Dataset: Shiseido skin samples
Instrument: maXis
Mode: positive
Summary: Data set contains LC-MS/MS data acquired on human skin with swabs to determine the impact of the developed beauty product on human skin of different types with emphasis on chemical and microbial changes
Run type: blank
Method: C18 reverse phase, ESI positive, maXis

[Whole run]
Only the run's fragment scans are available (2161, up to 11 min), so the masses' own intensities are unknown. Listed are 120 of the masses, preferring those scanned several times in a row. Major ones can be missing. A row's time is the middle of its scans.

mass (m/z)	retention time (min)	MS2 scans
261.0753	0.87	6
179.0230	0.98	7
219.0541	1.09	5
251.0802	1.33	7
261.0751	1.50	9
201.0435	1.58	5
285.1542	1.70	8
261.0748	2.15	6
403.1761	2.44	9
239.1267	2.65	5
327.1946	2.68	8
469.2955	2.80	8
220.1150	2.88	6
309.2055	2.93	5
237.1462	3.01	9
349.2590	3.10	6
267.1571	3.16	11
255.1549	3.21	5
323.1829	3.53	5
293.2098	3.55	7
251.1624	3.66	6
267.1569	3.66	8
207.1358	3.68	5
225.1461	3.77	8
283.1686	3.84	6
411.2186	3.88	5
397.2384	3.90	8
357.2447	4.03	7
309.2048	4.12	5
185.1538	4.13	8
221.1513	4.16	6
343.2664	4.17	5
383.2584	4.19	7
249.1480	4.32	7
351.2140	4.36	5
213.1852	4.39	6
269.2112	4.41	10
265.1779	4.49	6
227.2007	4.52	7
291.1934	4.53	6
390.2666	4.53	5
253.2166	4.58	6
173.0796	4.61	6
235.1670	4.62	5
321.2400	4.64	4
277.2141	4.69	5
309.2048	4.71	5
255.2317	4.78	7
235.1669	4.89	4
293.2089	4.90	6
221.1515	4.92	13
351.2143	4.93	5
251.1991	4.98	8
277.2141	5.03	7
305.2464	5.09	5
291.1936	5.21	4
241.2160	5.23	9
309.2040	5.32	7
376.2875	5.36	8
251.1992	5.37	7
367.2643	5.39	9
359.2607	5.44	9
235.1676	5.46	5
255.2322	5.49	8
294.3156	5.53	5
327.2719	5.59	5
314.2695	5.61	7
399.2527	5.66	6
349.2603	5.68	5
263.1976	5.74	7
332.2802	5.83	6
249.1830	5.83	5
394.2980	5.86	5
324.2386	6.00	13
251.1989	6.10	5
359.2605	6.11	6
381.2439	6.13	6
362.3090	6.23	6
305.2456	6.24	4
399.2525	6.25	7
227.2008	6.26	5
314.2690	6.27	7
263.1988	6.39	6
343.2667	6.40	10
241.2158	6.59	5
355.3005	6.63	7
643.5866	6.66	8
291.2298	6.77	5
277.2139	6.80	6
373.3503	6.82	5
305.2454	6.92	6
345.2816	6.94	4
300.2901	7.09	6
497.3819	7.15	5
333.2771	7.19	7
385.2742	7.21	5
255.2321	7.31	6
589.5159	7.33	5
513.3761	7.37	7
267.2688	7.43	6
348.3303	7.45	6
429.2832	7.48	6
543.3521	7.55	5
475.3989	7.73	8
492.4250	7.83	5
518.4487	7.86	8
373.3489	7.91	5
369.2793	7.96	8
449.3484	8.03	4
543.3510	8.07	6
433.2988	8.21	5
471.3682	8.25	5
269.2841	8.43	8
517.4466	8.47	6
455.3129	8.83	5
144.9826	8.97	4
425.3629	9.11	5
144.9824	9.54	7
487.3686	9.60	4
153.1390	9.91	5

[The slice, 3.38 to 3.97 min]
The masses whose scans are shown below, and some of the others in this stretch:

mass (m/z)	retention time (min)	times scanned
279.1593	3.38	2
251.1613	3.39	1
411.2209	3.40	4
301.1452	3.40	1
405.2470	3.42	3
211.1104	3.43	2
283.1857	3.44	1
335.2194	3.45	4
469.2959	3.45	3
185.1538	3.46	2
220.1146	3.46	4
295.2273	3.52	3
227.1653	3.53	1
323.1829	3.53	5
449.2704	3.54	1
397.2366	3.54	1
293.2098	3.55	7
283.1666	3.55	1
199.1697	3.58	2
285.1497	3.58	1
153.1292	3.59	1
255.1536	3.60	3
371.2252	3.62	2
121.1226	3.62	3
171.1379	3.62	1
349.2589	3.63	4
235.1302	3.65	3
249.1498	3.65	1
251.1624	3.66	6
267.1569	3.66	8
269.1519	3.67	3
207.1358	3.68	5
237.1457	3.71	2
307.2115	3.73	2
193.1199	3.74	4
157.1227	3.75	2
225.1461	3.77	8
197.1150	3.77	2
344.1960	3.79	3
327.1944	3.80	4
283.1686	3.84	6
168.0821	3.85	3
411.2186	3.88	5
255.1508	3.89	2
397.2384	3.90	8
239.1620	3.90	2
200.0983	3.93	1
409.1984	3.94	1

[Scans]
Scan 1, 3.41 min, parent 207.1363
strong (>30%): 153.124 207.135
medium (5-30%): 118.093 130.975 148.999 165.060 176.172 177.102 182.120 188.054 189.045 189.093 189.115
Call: Composition C11H20NaO2+; not identified further. This ion alone may not settle the call.

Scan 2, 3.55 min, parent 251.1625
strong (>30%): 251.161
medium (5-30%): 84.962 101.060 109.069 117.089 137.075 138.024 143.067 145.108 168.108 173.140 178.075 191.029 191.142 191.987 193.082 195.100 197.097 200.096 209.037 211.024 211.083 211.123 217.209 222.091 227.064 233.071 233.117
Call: Neutral losses: C4H8 to 195.100, C2H4O2 to 191.142.

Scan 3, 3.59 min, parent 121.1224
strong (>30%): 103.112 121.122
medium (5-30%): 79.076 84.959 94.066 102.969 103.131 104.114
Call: Neutral losses: H2O to 103.112, C3H6 to 79.076. Low-mass fragments fit 103.112 C6H15O+.

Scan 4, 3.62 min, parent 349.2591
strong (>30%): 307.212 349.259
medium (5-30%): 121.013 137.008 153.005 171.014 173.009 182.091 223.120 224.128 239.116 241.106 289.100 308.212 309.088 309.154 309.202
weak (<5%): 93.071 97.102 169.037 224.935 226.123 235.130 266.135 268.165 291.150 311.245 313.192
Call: Ranked ion formulas (unconfirmed): C18H37O6+, score 0.41. Neutral losses: C3H6 to 307.212.

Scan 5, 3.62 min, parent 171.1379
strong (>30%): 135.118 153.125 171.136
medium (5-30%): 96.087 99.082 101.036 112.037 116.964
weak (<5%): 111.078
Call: [M+H]+ of C10H18O2; a weak lead is delta-Decalactone, CCCCCC1CCCC(=O)O1 or something close to it.

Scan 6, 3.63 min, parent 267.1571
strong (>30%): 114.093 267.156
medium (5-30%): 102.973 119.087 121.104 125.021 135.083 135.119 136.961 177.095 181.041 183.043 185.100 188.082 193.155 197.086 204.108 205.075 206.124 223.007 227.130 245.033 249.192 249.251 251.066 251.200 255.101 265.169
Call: Best ion formula, uncertain: C13H24NaO4+. This ion alone may not settle the call. Some main peaks are unassigned, so the spectrum may be mixed.

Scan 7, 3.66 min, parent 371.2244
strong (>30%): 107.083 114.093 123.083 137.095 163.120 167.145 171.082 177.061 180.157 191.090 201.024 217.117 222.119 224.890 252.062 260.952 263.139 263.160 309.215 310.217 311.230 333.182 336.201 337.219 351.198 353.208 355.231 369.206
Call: Low-mass fragments fit 167.145 C11H19O+, 114.093 C6H12NO+.

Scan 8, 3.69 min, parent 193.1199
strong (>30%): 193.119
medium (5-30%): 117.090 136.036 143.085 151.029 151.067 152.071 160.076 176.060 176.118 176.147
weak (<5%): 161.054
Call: Composition C10H18NaO2+; not identified further. This ion alone may not settle the call.

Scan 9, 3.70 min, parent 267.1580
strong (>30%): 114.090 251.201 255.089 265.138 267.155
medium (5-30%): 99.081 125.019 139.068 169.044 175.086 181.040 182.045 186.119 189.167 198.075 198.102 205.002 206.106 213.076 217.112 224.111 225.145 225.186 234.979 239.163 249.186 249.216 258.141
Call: Best ion formula, uncertain: C13H24NaO4+. This ion alone may not settle the call. Some main peaks are unassigned, so the spectrum may be mixed.

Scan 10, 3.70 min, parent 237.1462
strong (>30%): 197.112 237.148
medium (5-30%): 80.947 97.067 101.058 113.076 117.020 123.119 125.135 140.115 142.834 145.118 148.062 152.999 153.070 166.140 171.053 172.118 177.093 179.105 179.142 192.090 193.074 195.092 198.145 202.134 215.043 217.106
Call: Composition C12H22NaO3+; not identified further. This ion alone may not settle the call. Some main peaks are unassigned, so the spectrum may be mixed.

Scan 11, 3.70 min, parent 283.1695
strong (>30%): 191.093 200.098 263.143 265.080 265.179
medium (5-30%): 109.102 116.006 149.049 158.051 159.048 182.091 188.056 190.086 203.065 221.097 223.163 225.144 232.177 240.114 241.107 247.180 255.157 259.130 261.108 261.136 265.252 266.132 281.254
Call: Best ion formula, uncertain: C19H23O2+. Some main peaks are unassigned, so the spectrum may be mixed.

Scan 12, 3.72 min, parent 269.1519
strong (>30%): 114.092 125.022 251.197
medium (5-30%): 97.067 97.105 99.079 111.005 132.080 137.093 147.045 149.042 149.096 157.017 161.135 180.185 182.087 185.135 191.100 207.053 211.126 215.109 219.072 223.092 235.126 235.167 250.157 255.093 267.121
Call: Low-mass fragments fit 97.067 C6H9O+.

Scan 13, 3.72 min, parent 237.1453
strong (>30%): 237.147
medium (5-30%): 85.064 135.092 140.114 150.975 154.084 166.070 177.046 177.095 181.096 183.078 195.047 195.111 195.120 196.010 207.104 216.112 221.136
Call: Best ion formula, uncertain: C12H22NaO3+. This ion alone may not settle the call.

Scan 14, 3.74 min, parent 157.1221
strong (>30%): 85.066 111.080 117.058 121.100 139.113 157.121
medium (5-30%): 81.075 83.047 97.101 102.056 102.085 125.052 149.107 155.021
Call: Likely formula C9H16O2 ([M+H]+, ion C9H17O2+). Class: Lactones.
Chance of each structure for C9H16O2 [M+H]+: Delta-nonalactone, CCCCC1CCCC(=O)O1, p=0.39; -Nonanolactone, CCCCCC1CCC(=O)O1, p=0.07; Allyl 2-ethylbutyrate, C=CCOC(=O)C(CC)CC, p=0.04; none of these, p=0.50
Peaks: 85.066 = C5H9O+; 97.101 = C7H13+; 111.080 = C7H11O+; 121.100 = C9H13+; 139.113 = C9H15O+; 157.121 = C9H17O2+ precursor

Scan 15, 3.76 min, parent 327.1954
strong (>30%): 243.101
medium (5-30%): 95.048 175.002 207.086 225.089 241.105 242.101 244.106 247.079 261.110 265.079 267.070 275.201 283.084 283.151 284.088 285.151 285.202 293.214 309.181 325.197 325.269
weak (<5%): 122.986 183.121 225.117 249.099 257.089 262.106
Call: Best ion formula, uncertain: C21H27O3+.
Peaks: 95.048 = C6H7O+; 225.089 = C15H13O2+; 243.101 = C15H15O3+; 285.151 = C18H21O3+

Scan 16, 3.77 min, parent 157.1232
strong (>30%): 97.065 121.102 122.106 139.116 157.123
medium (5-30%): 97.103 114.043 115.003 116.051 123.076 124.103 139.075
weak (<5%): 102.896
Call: Likely formula C9H16O2 ([M+H]+, ion C9H17O2+).

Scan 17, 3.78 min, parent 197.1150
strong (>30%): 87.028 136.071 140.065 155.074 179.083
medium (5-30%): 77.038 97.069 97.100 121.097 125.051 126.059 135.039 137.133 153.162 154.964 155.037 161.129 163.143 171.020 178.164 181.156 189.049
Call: Low-mass fragments fit 97.100 C7H13+.

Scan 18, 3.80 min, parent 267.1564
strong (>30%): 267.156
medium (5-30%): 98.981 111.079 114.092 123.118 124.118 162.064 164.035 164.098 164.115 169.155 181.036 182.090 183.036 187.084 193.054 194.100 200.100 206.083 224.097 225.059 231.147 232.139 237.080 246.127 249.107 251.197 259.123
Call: Best ion formula, uncertain: C13H24NaO4+. This ion alone may not settle the call. Some main peaks are unassigned, so the spectrum may be mixed.

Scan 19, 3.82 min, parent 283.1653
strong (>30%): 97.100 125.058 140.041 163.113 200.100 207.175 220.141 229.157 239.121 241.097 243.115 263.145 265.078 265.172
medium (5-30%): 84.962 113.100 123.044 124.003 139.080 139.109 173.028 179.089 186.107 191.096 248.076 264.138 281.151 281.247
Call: Low-mass fragments fit 97.100 C7H13+.

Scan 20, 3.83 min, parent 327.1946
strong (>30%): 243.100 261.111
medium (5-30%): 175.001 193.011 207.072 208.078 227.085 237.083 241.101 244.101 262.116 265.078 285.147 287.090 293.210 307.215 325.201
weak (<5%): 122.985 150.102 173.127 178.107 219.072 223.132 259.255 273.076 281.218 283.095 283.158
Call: Best ion formula, uncertain: C21H27O3+.
Peaks: 223.132 = C13H19O3+; 243.100 = C15H15O3+; 285.147 = C18H21O3+

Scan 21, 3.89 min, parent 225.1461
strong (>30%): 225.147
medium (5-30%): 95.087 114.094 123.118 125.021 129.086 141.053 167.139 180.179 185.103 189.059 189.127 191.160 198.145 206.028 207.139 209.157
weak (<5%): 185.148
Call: Unknown.

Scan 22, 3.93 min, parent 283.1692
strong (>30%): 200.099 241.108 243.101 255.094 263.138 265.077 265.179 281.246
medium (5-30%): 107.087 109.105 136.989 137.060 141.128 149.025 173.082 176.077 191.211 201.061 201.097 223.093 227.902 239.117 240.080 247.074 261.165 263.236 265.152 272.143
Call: Low-mass fragments fit 107.087 C8H11+.

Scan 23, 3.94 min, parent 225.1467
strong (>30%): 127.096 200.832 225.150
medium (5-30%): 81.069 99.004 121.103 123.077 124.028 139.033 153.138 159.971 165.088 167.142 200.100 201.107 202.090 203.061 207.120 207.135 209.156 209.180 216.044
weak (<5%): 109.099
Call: Neutral losses: H2O to 207.135.

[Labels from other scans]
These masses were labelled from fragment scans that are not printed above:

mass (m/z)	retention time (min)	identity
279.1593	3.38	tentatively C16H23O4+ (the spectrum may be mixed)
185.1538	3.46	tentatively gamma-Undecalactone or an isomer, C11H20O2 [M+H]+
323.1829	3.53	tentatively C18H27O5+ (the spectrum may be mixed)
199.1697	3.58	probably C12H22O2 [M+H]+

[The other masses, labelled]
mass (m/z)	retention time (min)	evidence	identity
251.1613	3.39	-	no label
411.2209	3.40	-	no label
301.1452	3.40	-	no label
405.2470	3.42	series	probably a PEG-type polymer or detergent, one of a series 44.026 Da apart in neutral mass
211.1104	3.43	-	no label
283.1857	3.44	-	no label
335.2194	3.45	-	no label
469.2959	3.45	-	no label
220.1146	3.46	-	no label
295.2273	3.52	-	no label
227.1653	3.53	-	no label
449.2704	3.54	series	probably a PEG-type polymer or detergent, one of a series 44.026 Da apart in neutral mass
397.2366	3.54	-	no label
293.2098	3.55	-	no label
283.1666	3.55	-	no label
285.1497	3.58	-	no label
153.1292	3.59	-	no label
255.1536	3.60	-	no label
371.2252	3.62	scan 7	no label
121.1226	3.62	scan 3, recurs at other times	no label (perhaps background, or a peak's tail)
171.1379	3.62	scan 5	tentatively delta-Decalactone or an isomer, C10H18O2 [M+H]+
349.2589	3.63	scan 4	no label
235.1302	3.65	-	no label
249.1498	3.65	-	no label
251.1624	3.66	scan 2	no label
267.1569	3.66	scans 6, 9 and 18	tentatively C13H24NaO4+ (the spectrum may be mixed)
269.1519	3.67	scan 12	no label
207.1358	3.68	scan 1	probably C11H20NaO2+
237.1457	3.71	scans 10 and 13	probably C12H22NaO3+ (the spectrum may be mixed)
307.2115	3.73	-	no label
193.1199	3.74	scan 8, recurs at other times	probably C10H18NaO2+ (perhaps background, or a peak's tail)
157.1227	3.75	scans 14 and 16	probably C9H16O2 [M+H]+
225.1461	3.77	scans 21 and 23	no label
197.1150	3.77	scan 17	no label
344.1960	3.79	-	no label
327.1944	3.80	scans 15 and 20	tentatively C21H27O3+
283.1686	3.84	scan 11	tentatively C19H23O2+ (the spectrum may be mixed)
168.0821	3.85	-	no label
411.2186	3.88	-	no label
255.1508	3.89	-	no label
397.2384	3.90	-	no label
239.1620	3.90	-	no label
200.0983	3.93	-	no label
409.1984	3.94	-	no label